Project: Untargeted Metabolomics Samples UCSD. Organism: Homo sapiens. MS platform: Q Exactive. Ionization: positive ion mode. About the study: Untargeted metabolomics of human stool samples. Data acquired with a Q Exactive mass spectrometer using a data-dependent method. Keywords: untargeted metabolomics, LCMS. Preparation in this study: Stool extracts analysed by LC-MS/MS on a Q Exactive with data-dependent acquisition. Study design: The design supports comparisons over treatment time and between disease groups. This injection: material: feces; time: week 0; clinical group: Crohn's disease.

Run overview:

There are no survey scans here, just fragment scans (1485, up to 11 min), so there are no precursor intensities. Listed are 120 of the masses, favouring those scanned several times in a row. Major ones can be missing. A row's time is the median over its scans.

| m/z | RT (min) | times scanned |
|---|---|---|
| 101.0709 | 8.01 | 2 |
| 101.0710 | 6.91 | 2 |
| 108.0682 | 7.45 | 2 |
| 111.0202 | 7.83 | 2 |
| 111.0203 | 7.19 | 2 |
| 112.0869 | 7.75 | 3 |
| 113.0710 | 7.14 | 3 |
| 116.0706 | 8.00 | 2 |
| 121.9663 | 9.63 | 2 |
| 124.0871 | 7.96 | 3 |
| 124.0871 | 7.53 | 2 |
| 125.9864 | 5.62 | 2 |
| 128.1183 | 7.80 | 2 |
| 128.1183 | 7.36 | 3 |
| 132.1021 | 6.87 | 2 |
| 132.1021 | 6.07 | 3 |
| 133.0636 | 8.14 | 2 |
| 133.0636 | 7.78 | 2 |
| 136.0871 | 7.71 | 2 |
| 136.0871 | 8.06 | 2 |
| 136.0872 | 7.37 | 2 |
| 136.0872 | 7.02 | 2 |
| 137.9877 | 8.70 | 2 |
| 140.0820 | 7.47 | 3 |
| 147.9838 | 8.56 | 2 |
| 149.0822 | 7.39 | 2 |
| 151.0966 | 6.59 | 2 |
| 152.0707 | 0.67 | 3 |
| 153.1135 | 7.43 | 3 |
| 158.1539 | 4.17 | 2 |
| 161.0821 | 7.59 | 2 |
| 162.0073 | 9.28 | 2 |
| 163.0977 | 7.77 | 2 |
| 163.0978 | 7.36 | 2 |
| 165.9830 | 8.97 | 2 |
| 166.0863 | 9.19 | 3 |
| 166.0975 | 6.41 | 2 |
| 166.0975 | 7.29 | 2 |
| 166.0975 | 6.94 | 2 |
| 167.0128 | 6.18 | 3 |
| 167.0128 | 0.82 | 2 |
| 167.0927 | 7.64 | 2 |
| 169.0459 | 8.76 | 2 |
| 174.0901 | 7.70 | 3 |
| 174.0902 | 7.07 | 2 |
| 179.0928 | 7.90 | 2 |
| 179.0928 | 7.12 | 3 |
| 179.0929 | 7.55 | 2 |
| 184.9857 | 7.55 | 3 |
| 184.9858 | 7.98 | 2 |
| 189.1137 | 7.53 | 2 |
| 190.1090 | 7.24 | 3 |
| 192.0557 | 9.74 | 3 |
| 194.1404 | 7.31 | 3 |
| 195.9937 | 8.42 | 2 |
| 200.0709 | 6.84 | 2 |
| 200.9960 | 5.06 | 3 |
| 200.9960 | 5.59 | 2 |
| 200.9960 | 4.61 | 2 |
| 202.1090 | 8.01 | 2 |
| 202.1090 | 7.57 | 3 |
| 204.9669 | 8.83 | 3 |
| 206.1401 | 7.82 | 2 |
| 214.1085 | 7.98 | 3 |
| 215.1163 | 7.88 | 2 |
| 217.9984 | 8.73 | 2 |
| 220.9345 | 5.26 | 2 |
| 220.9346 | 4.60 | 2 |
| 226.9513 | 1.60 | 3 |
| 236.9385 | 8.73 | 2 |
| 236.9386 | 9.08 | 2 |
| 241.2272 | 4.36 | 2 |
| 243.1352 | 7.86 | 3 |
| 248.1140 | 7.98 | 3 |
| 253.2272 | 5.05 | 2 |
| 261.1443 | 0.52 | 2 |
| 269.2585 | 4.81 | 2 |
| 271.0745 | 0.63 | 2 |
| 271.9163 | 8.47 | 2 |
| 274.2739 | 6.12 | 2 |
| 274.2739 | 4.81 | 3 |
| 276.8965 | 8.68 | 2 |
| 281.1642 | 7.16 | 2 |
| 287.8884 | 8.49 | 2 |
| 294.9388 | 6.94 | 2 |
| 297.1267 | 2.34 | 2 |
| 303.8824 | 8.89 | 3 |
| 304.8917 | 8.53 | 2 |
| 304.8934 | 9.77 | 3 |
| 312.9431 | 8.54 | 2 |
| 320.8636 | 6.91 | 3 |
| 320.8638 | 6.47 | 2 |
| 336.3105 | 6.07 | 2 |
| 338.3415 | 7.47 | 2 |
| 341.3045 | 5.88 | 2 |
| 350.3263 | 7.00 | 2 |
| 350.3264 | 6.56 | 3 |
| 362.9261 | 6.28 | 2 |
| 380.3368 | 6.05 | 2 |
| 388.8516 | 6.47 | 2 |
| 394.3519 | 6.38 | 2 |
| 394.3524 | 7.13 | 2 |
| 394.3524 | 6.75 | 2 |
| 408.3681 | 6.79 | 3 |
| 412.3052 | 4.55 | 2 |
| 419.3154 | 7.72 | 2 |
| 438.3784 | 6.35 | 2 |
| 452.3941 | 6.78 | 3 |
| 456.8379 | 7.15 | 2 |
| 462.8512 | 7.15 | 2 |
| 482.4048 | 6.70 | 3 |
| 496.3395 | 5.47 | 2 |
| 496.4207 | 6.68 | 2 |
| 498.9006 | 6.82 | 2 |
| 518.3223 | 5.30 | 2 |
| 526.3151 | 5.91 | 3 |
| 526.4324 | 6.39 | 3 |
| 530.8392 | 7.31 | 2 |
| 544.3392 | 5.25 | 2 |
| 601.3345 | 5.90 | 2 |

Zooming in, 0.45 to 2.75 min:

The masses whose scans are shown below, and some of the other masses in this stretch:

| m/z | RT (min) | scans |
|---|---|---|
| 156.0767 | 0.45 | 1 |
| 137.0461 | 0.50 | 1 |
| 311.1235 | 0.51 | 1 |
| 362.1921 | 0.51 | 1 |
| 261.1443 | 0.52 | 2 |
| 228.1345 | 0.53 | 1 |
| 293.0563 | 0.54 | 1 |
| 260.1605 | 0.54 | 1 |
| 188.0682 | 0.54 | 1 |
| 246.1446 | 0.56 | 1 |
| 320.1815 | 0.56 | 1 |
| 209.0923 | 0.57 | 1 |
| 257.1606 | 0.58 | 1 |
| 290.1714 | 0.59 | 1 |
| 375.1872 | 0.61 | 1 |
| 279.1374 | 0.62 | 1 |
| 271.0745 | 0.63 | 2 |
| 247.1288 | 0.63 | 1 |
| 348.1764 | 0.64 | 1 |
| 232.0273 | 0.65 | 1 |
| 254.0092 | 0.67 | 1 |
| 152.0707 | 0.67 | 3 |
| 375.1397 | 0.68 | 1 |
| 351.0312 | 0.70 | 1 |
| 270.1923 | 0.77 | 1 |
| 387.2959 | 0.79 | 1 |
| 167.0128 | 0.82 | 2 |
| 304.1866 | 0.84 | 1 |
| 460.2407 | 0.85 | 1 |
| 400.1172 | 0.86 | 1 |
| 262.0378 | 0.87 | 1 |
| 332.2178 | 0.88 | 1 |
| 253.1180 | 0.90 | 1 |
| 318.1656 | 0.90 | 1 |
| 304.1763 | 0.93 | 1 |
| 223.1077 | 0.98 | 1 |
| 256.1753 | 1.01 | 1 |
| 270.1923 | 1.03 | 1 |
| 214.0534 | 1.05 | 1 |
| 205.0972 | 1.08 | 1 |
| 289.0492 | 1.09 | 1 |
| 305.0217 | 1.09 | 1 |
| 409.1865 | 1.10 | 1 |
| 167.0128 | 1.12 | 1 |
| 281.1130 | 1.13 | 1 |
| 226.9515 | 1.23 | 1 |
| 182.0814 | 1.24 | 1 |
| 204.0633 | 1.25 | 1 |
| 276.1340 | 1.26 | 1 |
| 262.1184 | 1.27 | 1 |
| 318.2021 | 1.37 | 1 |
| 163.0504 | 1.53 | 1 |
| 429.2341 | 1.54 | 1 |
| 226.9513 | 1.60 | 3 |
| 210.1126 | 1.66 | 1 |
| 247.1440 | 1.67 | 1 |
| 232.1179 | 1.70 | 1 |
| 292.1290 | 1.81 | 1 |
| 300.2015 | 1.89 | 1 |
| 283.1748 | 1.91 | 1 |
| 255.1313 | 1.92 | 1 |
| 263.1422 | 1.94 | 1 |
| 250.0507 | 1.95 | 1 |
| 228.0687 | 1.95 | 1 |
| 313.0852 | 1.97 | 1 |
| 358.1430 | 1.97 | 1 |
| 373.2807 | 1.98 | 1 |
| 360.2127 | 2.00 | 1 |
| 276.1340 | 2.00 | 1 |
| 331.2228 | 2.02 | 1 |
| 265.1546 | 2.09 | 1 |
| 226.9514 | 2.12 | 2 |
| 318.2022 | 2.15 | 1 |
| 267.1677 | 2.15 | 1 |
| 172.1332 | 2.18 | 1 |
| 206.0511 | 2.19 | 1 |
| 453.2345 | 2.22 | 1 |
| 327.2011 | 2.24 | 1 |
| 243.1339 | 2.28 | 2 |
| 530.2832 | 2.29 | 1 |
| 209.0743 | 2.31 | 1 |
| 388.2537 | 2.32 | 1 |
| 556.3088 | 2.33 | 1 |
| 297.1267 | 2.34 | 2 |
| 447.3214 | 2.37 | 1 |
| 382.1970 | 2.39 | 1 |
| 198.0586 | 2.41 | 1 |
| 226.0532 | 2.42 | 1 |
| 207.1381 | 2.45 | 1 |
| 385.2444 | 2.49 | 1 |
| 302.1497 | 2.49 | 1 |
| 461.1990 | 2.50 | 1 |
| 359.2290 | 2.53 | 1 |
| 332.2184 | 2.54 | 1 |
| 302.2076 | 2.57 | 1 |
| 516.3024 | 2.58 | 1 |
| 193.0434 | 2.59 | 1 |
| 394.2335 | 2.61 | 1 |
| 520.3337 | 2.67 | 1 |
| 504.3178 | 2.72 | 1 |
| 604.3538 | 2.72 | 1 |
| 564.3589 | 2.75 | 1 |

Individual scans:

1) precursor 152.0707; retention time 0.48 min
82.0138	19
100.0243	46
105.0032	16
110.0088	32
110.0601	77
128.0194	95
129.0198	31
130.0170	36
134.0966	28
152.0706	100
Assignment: Ion formula C8H10NO2+; adduct and structure open. Much of the strong signal is not assigned to this ion.

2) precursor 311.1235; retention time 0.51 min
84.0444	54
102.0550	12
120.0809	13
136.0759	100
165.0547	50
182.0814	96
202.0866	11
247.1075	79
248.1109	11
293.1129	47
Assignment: [M+H]+ of alpha-Glutamyl-Tyrosine (C14H18N2O6); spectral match. NC(CCC(=O)O)C(=O)NC(Cc1ccc(O)cc1)C(=O)O.
Annotated peaks:
84.0444 = C4H6NO+
102.0550 = C4H8NO2+
120.0809 = C8H10N+ phenylalanine immonium
136.0759 = C8H10NO+ tyrosine immonium
165.0547 = C9H9O3+
182.0814 = C9H12NO3+
202.0866 = C12H12NO2+
247.1075 = C13H15N2O3+ (loss of CH2O2 + H2O)
293.1129 = C14H17N2O5+ (loss of H2O)

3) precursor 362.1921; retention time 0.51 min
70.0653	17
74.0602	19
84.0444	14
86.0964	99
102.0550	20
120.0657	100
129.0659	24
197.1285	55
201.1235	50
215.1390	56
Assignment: Ion C15H28N3O7+, likely [M+H]+ of C15H27N3O7; structure open. (p = 0.93).
Possible structures for C15H27N3O7 [M+H]+ (probability):
Ile-Glu-Thr, CCC(C)C(N)C(=O)NC(CCC(=O)O)C(=O)NC(C(=O)O)C(C)O 24%
Leu-Glu-Thr, CC(C)CC(N)C(=O)NC(CCC(=O)O)C(=O)NC(C(=O)O)C(C)O 5%
not listed 71%
Annotated peaks:
70.0653 = C4H8N+
74.0602 = C3H8NO+
84.0444 = C4H6NO+
86.0964 = C5H12N+
102.0550 = C4H8NO2+
120.0657 = C4H10NO3+
129.0659 = C5H9N2O2+
197.1285 = C10H17N2O2+
201.1235 = C9H17N2O3+
215.1390 = C10H19N2O3+

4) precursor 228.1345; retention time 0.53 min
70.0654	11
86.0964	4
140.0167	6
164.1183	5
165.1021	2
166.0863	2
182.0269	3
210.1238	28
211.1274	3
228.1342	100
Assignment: Best ion formula, uncertain: C10H18N3O3+. (p = 0.59).
Annotated peaks:
70.0654 = C4H8N+
86.0964 = C5H12N+
164.1183 = C9H14N3+ (loss of CH2O2 + H2O)
165.1021 = C9H13N2O+ (loss of CH5NO2)
166.0863 = C9H12NO2+ (loss of CH6N2O)
210.1238 = C10H16N3O2+ (loss of H2O)
228.1342 = C10H18N3O3+ (precursor)

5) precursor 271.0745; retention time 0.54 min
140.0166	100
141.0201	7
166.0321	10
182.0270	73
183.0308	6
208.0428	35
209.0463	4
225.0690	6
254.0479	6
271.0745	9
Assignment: Likely 3-(Cystein-S-yl)paracetamol, CC(=O)Nc1ccc(O)c(SCC(N)C(=O)O)c1 (C11H14N2O4S, [M+H]+). (p = 0.76). Class: Carboxylic acids and derivatives.
Possible structures for C11H14N2O4S [M+H]+ (probability):
3-(Cystein-S-yl)paracetamol, CC(=O)Nc1ccc(O)c(SCC(N)C(=O)O)c1 76%
not listed 24%
Annotated peaks:
140.0166 = C6H6NOS+
166.0321 = C8H8NOS+
182.0270 = C8H8NO2S+ (loss of C3H7NO2)
208.0428 = C10H10NO2S+ (loss of CH5NO2)
225.0690 = C10H13N2O2S+ (loss of CH2O2)
254.0479 = C11H12NO4S+ (loss of NH3)
271.0745 = C11H15N2O4S+ (precursor)

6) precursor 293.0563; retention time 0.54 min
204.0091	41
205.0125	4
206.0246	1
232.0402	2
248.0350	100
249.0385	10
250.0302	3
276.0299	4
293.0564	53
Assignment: Likely 3-(Cystein-S-yl)paracetamol, CC(=O)Nc1ccc(O)c(SCC(N)C(=O)O)c1 (C11H14N2O4S, [M+Na]+). (p = 0.75).
Possible structures for C11H14N2O4S [M+Na]+ (probability):
3-(Cystein-S-yl)paracetamol, CC(=O)Nc1ccc(O)c(SCC(N)C(=O)O)c1 75%
not listed 25%
Annotated peaks:
204.0091 = C8H7NNaO2S+ (loss of C3H7NO2)
248.0350 = C10H11NNaO3S+ (loss of CH3NO)
276.0299 = C11H11NNaO4S+ (loss of NH3)
293.0564 = C11H14N2NaO4S+ (precursor)

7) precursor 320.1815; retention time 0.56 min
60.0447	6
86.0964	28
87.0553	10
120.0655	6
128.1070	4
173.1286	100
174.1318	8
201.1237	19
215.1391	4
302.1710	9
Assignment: Ion C13H26N3O6+, likely [M+H]+ of C13H25N3O6; structure open. (p = 0.98).
Possible structures for C13H25N3O6 [M+H]+ (probability):
Ser-Ile-Thr, CCC(C)C(NC(=O)C(N)CO)C(=O)NC(C(=O)O)C(C)O 43%
Ser-Leu-Thr, CC(C)CC(NC(=O)C(N)CO)C(=O)NC(C(=O)O)C(C)O 7%
not listed 50%
Annotated peaks:
60.0447 = C2H6NO+
86.0964 = C5H12N+
87.0553 = C3H7N2O+
120.0655 = C4H10NO3+
128.1070 = C7H14NO+
173.1286 = C8H17N2O2+
201.1237 = C9H17N2O3+
215.1391 = C10H19N2O3+
302.1710 = C13H24N3O5+ (loss of H2O)

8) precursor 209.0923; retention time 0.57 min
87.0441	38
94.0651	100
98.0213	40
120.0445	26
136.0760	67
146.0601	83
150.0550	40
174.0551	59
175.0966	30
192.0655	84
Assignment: Tentative: Kynurenine (C10H12N2O3, [M+H]+), C(C(=O)c1ccccc1N)C(N)C(=O)O, or a close isomer.
Annotated peaks:
94.0651 = C6H8N+
120.0445 = C7H6NO+ (loss of C3H7NO2)
136.0760 = C8H10NO+ (loss of C2H3NO2)
146.0601 = C9H8NO+ (loss of CH5NO2)
150.0550 = C8H8NO2+ (loss of C2H5NO)
174.0551 = C10H8NO2+ (loss of H2O + NH3)
192.0655 = C10H10NO3+ (loss of NH3)

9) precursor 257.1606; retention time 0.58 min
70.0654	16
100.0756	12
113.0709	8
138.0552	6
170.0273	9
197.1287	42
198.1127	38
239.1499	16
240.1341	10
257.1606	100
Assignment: Ion C11H21N4O3+, likely [M+H]+ of C11H20N4O3; structure open. (p = 0.84).
Annotated peaks:
70.0654 = C4H8N+
100.0756 = C5H10NO+
113.0709 = C5H9N2O+
138.0552 = C7H8NO2+
197.1287 = C10H17N2O2+ (loss of CH4N2O)
198.1127 = C10H16NO3+ (loss of CH5N3)
239.1499 = C11H19N4O2+ (loss of H2O)
240.1341 = C11H18N3O3+ (loss of NH3)
257.1606 = C11H21N4O3+ (precursor)

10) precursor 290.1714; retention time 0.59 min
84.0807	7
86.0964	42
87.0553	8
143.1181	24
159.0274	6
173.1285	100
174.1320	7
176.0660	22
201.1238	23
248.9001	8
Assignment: Ion C12H24N3O5+, likely [M+H]+ of C12H23N3O5; structure open. (p = 0.91).
Possible structures for C12H23N3O5 [M+H]+ (probability):
Leu-Ser-Ala, CC(C)CC(N)C(=O)NC(CO)C(=O)NC(C)C(=O)O 8%
Ser-Leu-Ala, CC(C)CC(NC(=O)C(N)CO)C(=O)NC(C)C(=O)O 7%
Gly-Leu-Thr, CC(C)CC(NC(=O)CN)C(=O)NC(C(=O)O)C(C)O 6%
not listed 79%
Annotated peaks:
84.0807 = C5H10N+
86.0964 = C5H12N+
87.0553 = C3H7N2O+
143.1181 = C7H15N2O+
173.1285 = C8H17N2O2+
176.0660 = C5H10N3O4+
201.1238 = C9H17N2O3+ (loss of C3H7NO2)

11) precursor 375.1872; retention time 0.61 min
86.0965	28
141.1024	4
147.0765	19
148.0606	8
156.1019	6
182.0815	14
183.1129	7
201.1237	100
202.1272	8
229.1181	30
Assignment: Ion C15H27N4O7+, likely [M+H]+ of C15H26N4O7; structure open. (p = 0.93).
Annotated peaks:
86.0965 = C5H12N+
141.1024 = C7H13N2O+
147.0765 = C5H11N2O3+
148.0606 = C5H10NO4+
156.1019 = C8H14NO2+
182.0815 = C9H12NO3+
183.1129 = C9H15N2O2+
201.1237 = C9H17N2O3+
229.1181 = C10H17N2O4+

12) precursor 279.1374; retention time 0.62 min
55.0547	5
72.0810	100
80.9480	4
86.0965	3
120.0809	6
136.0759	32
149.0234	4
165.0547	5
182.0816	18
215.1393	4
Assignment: Ion C11H23N2O4S+, likely [M+H]+ of C11H22N2O4S; structure open. (p = 0.85). Class: Carboxylic acids and derivatives. A better scan would help confirm this.
Possible structures for C11H22N2O4S [M+H]+ (probability):
CC(C)CC(NC(=O)C(N)CCS(C)=O)C(=O)O (in silico) 7%
CCC(C)C(NC(=O)C(N)CCS(C)=O)C(=O)O (in silico) 6%
not listed 87%
Annotated peaks:
55.0547 = C4H7+
72.0810 = C4H10N+
120.0809 = C8H10N+
136.0759 = C8H10NO+
149.0234 = C8H5O3+
182.0816 = C9H12NO3+

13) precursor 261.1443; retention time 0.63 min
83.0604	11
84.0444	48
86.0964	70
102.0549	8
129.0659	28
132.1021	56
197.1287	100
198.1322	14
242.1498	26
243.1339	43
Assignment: Ion C11H21N2O5+, likely [M+H]+ of C11H20N2O5; structure open. (p = 0.99). Class: Carboxylic acids and derivatives.
Possible structures for C11H20N2O5 [M+H]+ (probability):
glutamylisoleucine, CCC(C)C(NC(=O)C(N)CCC(=O)O)C(=O)O 43%
Glu-Leu, CC(C)CC(NC(=O)C(N)CCC(=O)O)C(=O)O 3%
gamma-Glu-Ile, CCC(C)C(NC(=O)CCC(N)C(=O)O)C(=O)O 3%
not listed 51%
Annotated peaks:
83.0604 = C4H7N2+
84.0444 = C4H6NO+
86.0964 = C5H12N+
102.0549 = C4H8NO2+
129.0659 = C5H9N2O2+
132.1021 = C6H14NO2+
197.1287 = C10H17N2O2+ (loss of CH2O2 + H2O)
243.1339 = C11H19N2O4+ (loss of H2O)

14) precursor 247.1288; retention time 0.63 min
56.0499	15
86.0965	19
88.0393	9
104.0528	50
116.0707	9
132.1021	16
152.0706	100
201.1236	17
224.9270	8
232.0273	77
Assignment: Ion C10H19N2O5+, likely [M+H]+ of C10H18N2O5; structure open. (p = 0.98).
Possible structures for C10H18N2O5 [M+H]+ (probability):
Asp-Ile, CCC(C)C(NC(=O)C(N)CC(=O)O)C(=O)O 14%
aspartylleucine, CC(C)CC(NC(=O)C(N)CC(=O)O)C(=O)O 5%
not listed 81%
Annotated peaks:
56.0499 = C3H6N+
86.0965 = C5H12N+
88.0393 = C3H6NO2+
116.0707 = C5H10NO2+
132.1021 = C6H14NO2+
152.0706 = C8H10NO2+
201.1236 = C9H17N2O3+ (loss of CH2O2)

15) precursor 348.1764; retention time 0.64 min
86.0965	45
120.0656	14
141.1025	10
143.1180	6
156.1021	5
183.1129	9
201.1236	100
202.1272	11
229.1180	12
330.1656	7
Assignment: Ion C14H26N3O7+, likely [M+H]+ of C14H25N3O7; structure open. (p = 0.98).
Possible structures for C14H25N3O7 [M+H]+ (probability):
Asp-Leu-Thr, CC(C)CC(NC(=O)C(N)CC(=O)O)C(=O)NC(C(=O)O)C(C)O 13%
Asp-Ile-Thr, CCC(C)C(NC(=O)C(N)CC(=O)O)C(=O)NC(C(=O)O)C(C)O 7%
not listed 80%
Annotated peaks:
86.0965 = C5H12N+
120.0656 = C4H10NO3+
141.1025 = C7H13N2O+
143.1180 = C7H15N2O+
156.1021 = C8H14NO2+
183.1129 = C9H15N2O2+
201.1236 = C9H17N2O3+
229.1180 = C10H17N2O4+
330.1656 = C14H24N3O6+ (loss of H2O)

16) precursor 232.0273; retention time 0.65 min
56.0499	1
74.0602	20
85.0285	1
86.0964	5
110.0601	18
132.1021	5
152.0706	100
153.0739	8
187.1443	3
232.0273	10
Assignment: Ion formula C8H10NO5S+; adduct and structure open. (p = 1.00). Class: Organic sulfuric acids and derivatives.
Annotated peaks:
110.0601 = C6H8NO+
152.0706 = C8H10NO2+ (loss of SO3)
232.0273 = C8H10NO5S+ (precursor)

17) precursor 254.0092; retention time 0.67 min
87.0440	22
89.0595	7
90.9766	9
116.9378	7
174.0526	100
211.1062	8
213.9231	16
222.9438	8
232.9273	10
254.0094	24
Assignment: Likely Paracetamol sulfate, CC(=O)Nc1ccc(OS(=O)(=O)O)cc1 (C8H9NO5S, [M+Na]+). (p = 0.85). Class: Organic sulfuric acids and derivatives. This ion alone may not settle the call.
Annotated peaks:
87.0440 = C4H7O2+
174.0526 = C8H9NNaO2+ (loss of SO3)
254.0094 = C8H9NNaO5S+ (precursor)

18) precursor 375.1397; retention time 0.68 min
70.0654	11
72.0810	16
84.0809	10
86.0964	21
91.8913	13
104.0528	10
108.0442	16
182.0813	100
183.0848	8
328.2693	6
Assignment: Best ion formula, uncertain: C15H23N2O9+. A better scan would help confirm this. (p = 0.79).
Annotated peaks:
70.0654 = C4H8N+
72.0810 = C4H10N+
84.0809 = C5H10N+
86.0964 = C5H12N+
108.0442 = C6H6NO+
182.0813 = C9H12NO3+

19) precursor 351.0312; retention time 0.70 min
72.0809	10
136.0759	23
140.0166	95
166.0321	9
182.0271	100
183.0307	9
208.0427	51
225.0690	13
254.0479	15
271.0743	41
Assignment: Ion C11H15N2O7S2+, likely [M+H]+ of C11H14N2O7S2; structure open. (p = 0.98). Class: Carboxylic acids and derivatives.
Possible structures for C11H14N2O7S2 [M+H]+ (probability):
CC(=O)Nc1ccc(OS(=O)(=O)O)c(SCC(N)C(=O)O)c1 (in silico) 20%
not listed 80%
Annotated peaks:
72.0809 = C4H10N+
136.0759 = C8H10NO+
140.0166 = C6H6NOS+
166.0321 = C8H8NOS+
182.0271 = C8H8NO2S+
208.0427 = C10H10NO2S+
225.0690 = C10H13N2O2S+
254.0479 = C11H12NO4S+ (loss of H3NO3S)
271.0743 = C11H15N2O4S+ (loss of SO3)

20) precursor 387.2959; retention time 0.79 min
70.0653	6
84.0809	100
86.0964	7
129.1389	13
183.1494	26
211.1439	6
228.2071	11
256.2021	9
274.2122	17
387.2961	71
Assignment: Ion C19H39N4O4+, likely [M+H]+ of C19H38N4O4; structure open. (p = 0.96).
Annotated peaks:
70.0653 = C4H8N+
84.0809 = C5H10N+
86.0964 = C5H12N+
129.1389 = C7H17N2+
183.1494 = C10H19N2O+
211.1439 = C11H19N2O2+
228.2071 = C12H26N3O+
256.2021 = C13H26N3O2+
274.2122 = C13H28N3O3+
387.2961 = C19H39N4O4+ (precursor)

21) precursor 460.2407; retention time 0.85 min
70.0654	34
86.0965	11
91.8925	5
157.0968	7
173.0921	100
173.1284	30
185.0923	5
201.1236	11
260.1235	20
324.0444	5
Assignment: Ion C19H34N5O8+, likely [M+H]+ of C19H33N5O8; structure open. (p = 0.95).
Annotated peaks:
70.0654 = C4H8N+
86.0965 = C5H12N+
157.0968 = C7H13N2O2+
173.0921 = C7H13N2O3+
173.1284 = C8H17N2O2+
185.0923 = C8H13N2O3+
201.1236 = C9H17N2O3+
260.1235 = C10H18N3O5+

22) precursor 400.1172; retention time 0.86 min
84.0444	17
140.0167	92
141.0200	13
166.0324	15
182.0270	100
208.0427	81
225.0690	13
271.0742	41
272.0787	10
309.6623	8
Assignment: Likely CC(=O)Nc1ccc(O)c(SCC(NC(=O)CCC(N)C(=O)O)C(=O)O)c1 (C16H21N3O7S, [M+H]+). (p = 0.75).
Possible structures for C16H21N3O7S [M+H]+ (probability):
CC(=O)Nc1ccc(O)c(SCC(NC(=O)CCC(N)C(=O)O)C(=O)O)c1 75%
not listed 25%
Annotated peaks:
84.0444 = C4H6NO+
140.0167 = C6H6NOS+
166.0324 = C8H8NOS+
182.0270 = C8H8NO2S+
208.0427 = C10H10NO2S+
225.0690 = C10H13N2O2S+
271.0742 = C11H15N2O4S+

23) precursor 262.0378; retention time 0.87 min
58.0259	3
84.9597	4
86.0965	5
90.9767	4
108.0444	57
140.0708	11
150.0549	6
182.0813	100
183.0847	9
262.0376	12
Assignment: Ion C9H12NO6S+, likely [M+H]+ of C9H11NO6S; structure open. (p = 0.98). Class: Organic sulfuric acids and derivatives.
Possible structures for C9H11NO6S [M+H]+ (probability):
(4-acetamido-2-methoxyphenyl) hydrogen sulfate, COc1cc(NC(C)=O)ccc1OS(=O)(=O)O 28%
COc1ccc(NC(C)=O)cc1OS(=O)(=O)O (in silico) 15%
not listed 57%
Annotated peaks:
108.0444 = C6H6NO+
140.0708 = C7H10NO2+
150.0549 = C8H8NO2+
182.0813 = C9H12NO3+ (loss of SO3)
262.0376 = C9H12NO6S+ (precursor)

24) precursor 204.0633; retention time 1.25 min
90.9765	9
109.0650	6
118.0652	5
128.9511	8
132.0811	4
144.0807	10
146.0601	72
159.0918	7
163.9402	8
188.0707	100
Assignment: Best ion formula, uncertain: C9H11NNaO3+. This ion alone may not settle the call. Much of the strong signal is not assigned to this ion.

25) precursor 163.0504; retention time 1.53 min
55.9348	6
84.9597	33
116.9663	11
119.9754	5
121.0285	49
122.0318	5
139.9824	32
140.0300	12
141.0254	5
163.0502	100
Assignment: [M+H]+ of C8H6N2O2; best candidate, uncertain: Fenadiazole, Oc1ccccc1-c1nnco1.

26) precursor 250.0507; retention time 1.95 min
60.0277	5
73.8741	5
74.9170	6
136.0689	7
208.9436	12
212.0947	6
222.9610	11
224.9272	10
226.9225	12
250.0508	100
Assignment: Best ion formula, uncertain: C10H13NNaO3S+. This ion alone may not settle the call.

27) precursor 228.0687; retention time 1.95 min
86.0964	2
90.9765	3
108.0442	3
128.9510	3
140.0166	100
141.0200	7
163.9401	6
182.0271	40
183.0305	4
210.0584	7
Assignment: Ion C10H14NO3S+, likely [M+H]+ of C10H13NO3S; structure open. (p = 0.86).
Annotated peaks:
140.0166 = C6H6NOS+ (loss of C4H8O2)
182.0271 = C8H8NO2S+ (loss of C2H6O)
210.0584 = C10H12NO2S+ (loss of H2O)

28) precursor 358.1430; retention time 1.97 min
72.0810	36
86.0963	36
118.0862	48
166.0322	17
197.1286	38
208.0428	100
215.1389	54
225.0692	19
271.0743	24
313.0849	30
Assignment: Neutral losses: C2H7N to 313.0849. Candidate ion formulas, none certain: C15H24N3O5S+ 0.54. If right, neutral C15H23N3O5S, [M+H]+. Under C15H24N3O5S+: fragment formulas: 313.0849 C13H17N2O5S+, 271.0743 C11H15N2O4S+, 225.0692 C10H13N2O2S+, 215.1389 C10H19N2O3+, 208.0428 C10H10NO2S+, 197.1286 C10H17N2O2+, 166.0322 C8H8NOS+, 118.0862 C5H12NO2+, 86.0963 C5H12N+, 72.0810 C4H10N+. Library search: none.

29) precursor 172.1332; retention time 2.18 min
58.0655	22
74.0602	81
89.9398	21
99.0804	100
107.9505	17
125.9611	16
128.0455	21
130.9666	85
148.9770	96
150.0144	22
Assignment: Ion C9H18NO2+, likely [M+H]+ of C9H17NO2; structure open. Much of the strong signal is not assigned to this ion.

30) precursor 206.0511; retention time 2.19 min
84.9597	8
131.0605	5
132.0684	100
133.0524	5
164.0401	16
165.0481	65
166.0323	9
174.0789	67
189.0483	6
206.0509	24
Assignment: Neutral losses: C2H2O to 164.0401. By mass alone: 131.0605 C8H7N2+. No confident formula. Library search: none.

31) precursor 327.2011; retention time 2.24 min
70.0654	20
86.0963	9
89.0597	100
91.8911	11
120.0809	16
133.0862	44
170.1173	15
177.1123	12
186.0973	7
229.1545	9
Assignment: By mass alone: 170.1173 C9H16NO2+, 133.0862 C6H13O3+, 120.0809 C8H10N+, 89.0597 C4H9O2+, 86.0963 C5H12N+, 70.0654 C4H8N+. No confident formula. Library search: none.

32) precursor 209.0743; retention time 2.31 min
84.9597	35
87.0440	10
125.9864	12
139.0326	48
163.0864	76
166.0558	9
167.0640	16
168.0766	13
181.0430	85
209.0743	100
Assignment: Neutral losses: C2H4 to 181.0430, C2H2O to 167.0640. Candidate ion formulas, none certain: C10H13N2OS+ 0.56. If right, neutral C10H12N2OS, [M+H]+. Under C10H13N2OS+: peaks explained: 181.0430 C8H9N2OS+, 167.0640 C8H11N2S+, 163.0864 C9H11N2O+, 139.0326 C6H7N2S+. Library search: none.

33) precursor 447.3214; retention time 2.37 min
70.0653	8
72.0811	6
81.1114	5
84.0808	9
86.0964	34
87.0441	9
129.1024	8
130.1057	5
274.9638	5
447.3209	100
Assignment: Best ion formula, uncertain: C26H43N2O4+. (p = 0.83).
Annotated peaks:
70.0653 = C4H8N+
72.0811 = C4H10N+
84.0808 = C5H10N+
86.0964 = C5H12N+
87.0441 = C4H7O2+
129.1024 = C6H13N2O+
447.3209 = C26H43N2O4+ (precursor)

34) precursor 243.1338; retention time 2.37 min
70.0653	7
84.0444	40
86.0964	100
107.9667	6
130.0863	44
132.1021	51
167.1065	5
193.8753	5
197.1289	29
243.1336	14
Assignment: Ion formula C11H19N2O4+; adduct and structure open. (p = 1.00).
Possible structures (probability):
Pyroglutamylleucine, CC(C)CC(NC(=O)C1CCC(=O)N1)C(=O)O as [M+H]+ 22%
CC(C)CC1NC(=O)C(CCC(=O)O)NC1=O as [M+H]+ 11%
Glu-Leu, CC(C)CC(NC(=O)C(N)CCC(=O)O)C(=O)O as [M+H-H2O]+ 6%
PyroglutamylIsoleucine, CCC(C)C(NC(=O)C1CCC(=O)N1)C(=O)O as [M+H]+ 4%
not listed 57%
Annotated peaks:
70.0653 = C4H8N+
84.0444 = C4H6NO+
86.0964 = C5H12N+
130.0863 = C6H12NO2+
132.1021 = C6H14NO2+
167.1065 = C10H15O2+ (loss of CH4N2O2)
197.1289 = C10H17N2O2+ (loss of CH2O2)
243.1336 = C11H19N2O4+ (precursor)

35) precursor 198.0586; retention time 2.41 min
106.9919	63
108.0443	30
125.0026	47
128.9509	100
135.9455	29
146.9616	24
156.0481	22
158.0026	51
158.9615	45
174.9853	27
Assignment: Best ion formula, uncertain: C9H12NO2S+. A better scan would help confirm this. Much of the strong signal is not assigned to this ion.

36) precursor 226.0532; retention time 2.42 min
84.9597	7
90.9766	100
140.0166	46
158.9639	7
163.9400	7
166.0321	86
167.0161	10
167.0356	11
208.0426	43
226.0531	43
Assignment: Best ion formula, uncertain: C10H12NO3S+. (p = 0.55).
Annotated peaks:
140.0166 = C6H6NOS+ (loss of C4H6O2)
166.0321 = C8H8NOS+ (loss of C2H4O2)
167.0161 = C8H7O2S+ (loss of C2H5NO)
208.0426 = C10H10NO2S+ (loss of H2O)
226.0531 = C10H12NO3S+ (precursor)

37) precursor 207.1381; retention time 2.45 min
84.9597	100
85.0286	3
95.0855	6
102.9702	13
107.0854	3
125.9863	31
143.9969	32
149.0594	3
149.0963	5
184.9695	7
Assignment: Ion formula C13H19O2+; adduct and structure open. A better scan would help confirm this. Much of the strong signal is not assigned to this ion.

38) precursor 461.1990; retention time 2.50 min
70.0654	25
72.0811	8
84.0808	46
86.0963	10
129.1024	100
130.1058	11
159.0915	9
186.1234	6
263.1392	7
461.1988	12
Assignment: By mass alone: 159.0915 C10H11N2+, 129.1024 C6H13N2O+, 86.0963 C5H12N+, 84.0808 C5H10N+, 72.0811 C4H10N+, 70.0654 C4H8N+. Candidate ion formulas, none certain: C17H29N6O9+ 0.26. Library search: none.

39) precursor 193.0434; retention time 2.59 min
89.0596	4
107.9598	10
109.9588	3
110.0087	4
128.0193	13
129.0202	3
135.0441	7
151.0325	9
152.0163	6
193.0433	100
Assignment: Neutral losses: C2H2O to 151.0325. No confident formula. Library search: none.

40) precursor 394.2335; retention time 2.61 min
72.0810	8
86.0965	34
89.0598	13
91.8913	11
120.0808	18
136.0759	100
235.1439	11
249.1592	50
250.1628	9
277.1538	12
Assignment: Tentatively Tyr-Leu-Val, CC(C)CC(NC(=O)C(N)Cc1ccc(O)cc1)C(=O)NC(C(=O)O)C(C)C or a related isomer (C20H31N3O5, [M+H]+). (p = 0.52).
Possible structures for C20H31N3O5 [M+H]+ (probability):
Tyr-Leu-Val, CC(C)CC(NC(=O)C(N)Cc1ccc(O)cc1)C(=O)NC(C(=O)O)C(C)C 35%
Tyr-Ile-Val, CCC(C)C(NC(=O)C(N)Cc1ccc(O)cc1)C(=O)NC(C(=O)O)C(C)C 5%
Tyr-Val-Leu, CC(C)CC(NC(=O)C(NC(=O)C(N)Cc1ccc(O)cc1)C(C)C)C(=O)O 4%
not listed 56%
Annotated peaks:
72.0810 = C4H10N+
86.0965 = C5H12N+
120.0808 = C8H10N+
136.0759 = C8H10NO+
235.1439 = C13H19N2O2+
249.1592 = C14H21N2O2+
277.1538 = C15H21N2O3+

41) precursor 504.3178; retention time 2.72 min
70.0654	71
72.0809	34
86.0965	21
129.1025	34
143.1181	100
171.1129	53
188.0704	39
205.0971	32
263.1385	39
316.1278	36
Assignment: Best ion formula, uncertain: C26H42N5O5+. (p = 0.54).
Annotated peaks:
70.0654 = C4H8N+
72.0809 = C4H10N+
86.0965 = C5H12N+
129.1025 = C6H13N2O+
143.1181 = C7H15N2O+
171.1129 = C8H15N2O2+
188.0704 = C11H10NO2+
205.0971 = C11H13N2O2+
263.1385 = C14H19N2O3+

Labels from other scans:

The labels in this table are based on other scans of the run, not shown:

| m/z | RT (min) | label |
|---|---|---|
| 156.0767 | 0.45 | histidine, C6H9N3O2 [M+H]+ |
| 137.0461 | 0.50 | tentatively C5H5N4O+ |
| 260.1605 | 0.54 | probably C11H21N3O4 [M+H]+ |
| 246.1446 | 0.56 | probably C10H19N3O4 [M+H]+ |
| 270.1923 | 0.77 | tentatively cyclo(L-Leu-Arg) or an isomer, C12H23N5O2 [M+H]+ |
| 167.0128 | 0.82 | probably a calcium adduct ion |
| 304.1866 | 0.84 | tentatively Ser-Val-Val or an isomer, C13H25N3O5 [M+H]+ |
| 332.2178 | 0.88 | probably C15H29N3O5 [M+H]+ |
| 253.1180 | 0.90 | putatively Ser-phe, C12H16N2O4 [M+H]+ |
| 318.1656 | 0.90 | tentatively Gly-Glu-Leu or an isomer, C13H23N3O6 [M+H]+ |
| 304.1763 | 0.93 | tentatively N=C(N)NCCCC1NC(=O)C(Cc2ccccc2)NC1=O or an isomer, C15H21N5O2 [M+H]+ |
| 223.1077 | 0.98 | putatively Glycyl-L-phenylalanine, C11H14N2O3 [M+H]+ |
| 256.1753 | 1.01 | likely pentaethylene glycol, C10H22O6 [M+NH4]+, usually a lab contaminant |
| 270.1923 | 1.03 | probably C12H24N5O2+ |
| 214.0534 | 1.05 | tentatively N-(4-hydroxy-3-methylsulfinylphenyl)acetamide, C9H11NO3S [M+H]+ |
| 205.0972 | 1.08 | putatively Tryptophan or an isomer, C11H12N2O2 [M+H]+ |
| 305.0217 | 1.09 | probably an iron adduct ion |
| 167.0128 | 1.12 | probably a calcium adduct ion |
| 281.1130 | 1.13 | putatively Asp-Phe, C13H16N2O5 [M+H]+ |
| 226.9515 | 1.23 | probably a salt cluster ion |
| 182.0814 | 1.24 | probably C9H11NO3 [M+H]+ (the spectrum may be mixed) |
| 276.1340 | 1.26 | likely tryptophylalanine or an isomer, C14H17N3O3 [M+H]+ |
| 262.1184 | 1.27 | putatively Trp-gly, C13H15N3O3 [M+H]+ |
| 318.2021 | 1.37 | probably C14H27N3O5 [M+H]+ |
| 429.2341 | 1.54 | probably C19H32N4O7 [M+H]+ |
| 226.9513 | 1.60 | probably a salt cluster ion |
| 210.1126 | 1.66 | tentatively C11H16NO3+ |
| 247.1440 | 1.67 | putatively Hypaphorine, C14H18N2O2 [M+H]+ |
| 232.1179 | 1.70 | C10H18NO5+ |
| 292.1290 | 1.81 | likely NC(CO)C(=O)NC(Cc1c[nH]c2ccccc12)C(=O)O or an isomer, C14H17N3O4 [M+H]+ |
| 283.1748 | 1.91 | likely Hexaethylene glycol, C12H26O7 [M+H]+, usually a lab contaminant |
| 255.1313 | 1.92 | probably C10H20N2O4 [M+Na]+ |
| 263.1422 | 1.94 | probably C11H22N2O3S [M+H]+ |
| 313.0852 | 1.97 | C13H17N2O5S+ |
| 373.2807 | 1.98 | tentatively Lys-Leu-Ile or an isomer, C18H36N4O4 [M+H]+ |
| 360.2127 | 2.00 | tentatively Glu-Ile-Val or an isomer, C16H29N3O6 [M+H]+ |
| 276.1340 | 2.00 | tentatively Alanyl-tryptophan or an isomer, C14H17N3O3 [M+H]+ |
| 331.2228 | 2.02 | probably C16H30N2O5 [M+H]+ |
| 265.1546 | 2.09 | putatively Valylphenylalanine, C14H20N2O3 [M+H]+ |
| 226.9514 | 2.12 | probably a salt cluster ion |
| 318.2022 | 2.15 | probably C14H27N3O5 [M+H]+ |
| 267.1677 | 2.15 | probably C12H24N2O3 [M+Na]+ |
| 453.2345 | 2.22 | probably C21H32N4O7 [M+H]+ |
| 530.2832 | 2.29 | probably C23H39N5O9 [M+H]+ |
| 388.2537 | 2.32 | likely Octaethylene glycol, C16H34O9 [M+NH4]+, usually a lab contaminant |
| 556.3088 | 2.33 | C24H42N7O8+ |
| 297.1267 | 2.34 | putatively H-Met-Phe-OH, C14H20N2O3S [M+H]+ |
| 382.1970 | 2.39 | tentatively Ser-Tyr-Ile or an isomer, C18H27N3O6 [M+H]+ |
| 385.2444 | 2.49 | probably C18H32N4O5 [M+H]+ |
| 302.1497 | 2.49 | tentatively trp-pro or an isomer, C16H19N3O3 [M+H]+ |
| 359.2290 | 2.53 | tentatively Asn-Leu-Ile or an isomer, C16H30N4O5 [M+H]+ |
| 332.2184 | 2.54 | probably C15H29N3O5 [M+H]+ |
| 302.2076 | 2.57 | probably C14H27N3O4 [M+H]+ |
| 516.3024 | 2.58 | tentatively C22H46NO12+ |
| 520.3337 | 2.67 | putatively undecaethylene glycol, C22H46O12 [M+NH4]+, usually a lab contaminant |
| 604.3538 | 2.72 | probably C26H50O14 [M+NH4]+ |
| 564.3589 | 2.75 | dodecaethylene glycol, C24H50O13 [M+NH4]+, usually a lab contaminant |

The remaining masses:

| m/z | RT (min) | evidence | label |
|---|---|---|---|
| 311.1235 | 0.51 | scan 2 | putatively alpha-Glutamyl-Tyrosine, C14H18N2O6 [M+H]+ |
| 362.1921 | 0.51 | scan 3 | probably C15H27N3O7 [M+H]+ |
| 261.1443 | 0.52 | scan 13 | probably C11H20N2O5 [M+H]+ |
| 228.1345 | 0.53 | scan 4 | tentatively C10H18N3O3+ |
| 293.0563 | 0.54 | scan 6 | likely 3-(Cystein-S-yl)paracetamol, C11H14N2O4S [M+Na]+ |
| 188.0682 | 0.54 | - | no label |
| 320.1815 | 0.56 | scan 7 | probably C13H25N3O6 [M+H]+ |
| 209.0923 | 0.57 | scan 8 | tentatively Kynurenine or an isomer, C10H12N2O3 [M+H]+ |
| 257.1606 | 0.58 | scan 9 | probably C11H20N4O3 [M+H]+ |
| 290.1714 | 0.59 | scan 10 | probably C12H23N3O5 [M+H]+ |
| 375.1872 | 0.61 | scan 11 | probably C15H26N4O7 [M+H]+ |
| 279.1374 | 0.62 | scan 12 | probably C11H22N2O4S [M+H]+ |
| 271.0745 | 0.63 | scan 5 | likely 3-(Cystein-S-yl)paracetamol, C11H14N2O4S [M+H]+ |
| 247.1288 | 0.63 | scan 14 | probably C10H18N2O5 [M+H]+ |
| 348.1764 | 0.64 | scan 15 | probably C14H25N3O7 [M+H]+ |
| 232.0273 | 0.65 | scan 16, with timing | probably [M+H]+ of the molecule that gives 254.0092 (likely Paracetamol sulfate) |
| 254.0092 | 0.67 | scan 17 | likely Paracetamol sulfate, C8H9NO5S [M+Na]+ |
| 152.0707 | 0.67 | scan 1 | probably C8H10NO2+ (the spectrum may be mixed) |
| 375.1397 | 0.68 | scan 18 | tentatively C15H23N2O9+ |
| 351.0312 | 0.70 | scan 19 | probably C11H14N2O7S2 [M+H]+ |
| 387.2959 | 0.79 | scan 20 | probably C19H38N4O4 [M+H]+ |
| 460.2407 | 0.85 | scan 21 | probably C19H33N5O8 [M+H]+ |
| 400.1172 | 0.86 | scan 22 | likely CC(=O)Nc1ccc(O)c(SCC(NC(=O)CCC(N)C(=O)O)C(=O)O)c1, C16H21N3O7S [M+H]+ |
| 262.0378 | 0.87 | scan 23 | probably C9H11NO6S [M+H]+ |
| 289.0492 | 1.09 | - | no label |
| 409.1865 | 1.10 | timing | probably [2M+H]+ of the molecule that gives 205.0972 (putatively Tryptophan or an isomer) |
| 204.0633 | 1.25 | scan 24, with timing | probably [M+Na]+ of the molecule that gives 182.0814 (C9H11NO3) |
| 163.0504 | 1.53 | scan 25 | tentatively Fenadiazole, C8H6N2O2 [M+H]+ |
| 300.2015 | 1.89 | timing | probably [M+NH4]+ of the molecule that gives 283.1748 (likely Hexaethylene glycol), usually a lab contaminant |
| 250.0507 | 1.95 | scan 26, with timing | probably [M+Na]+ of the molecule that gives 228.0687 (C10H13NO3S) |
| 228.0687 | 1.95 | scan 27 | probably C10H13NO3S [M+H]+ |
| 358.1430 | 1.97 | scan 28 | no label |
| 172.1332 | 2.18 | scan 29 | probably C9H17NO2 [M+H]+ (the spectrum may be mixed) |
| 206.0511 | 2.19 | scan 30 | no label |
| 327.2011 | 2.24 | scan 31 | no label |
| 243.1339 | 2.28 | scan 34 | C11H19N2O4+ |
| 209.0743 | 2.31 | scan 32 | no label |
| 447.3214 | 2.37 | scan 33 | tentatively C26H43N2O4+ |
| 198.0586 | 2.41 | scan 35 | tentatively C9H12NO2S+ (the spectrum may be mixed) |
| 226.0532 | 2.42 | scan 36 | tentatively C10H12NO3S+ |
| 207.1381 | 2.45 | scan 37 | probably C13H19O2+ (the spectrum may be mixed) |
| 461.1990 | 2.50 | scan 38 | no label |
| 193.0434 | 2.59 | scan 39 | no label |
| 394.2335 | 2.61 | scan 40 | tentatively Tyr-Leu-Val or an isomer, C20H31N3O5 [M+H]+ |
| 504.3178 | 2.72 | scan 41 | tentatively C26H42N5O5+ |

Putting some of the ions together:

- At 0.67 min, 2 masses probably come from one molecule, likely Paracetamol sulfate (C8H9NO5S): 254.0092 [M+Na]+ and 232.0273 [M+H]+.
- At 1.08 min, 2 masses probably come from one molecule, putatively Tryptophan or an isomer (C11H12N2O2): 205.0972 [M+H]+ and 409.1865 [2M+H]+.
- At 1.24 min, 2 masses probably come from one molecule, C9H11NO3: 182.0814 [M+H]+ and 204.0633 [M+Na]+.
- At 1.91 min, 2 masses probably come from one molecule, likely Hexaethylene glycol (C12H26O7), usually a lab contaminant: 283.1748 [M+H]+ and 300.2015 [M+NH4]+.
- At 1.95 min, 2 masses probably come from one molecule, C10H13NO3S: 228.0687 [M+H]+ and 250.0507 [M+Na]+.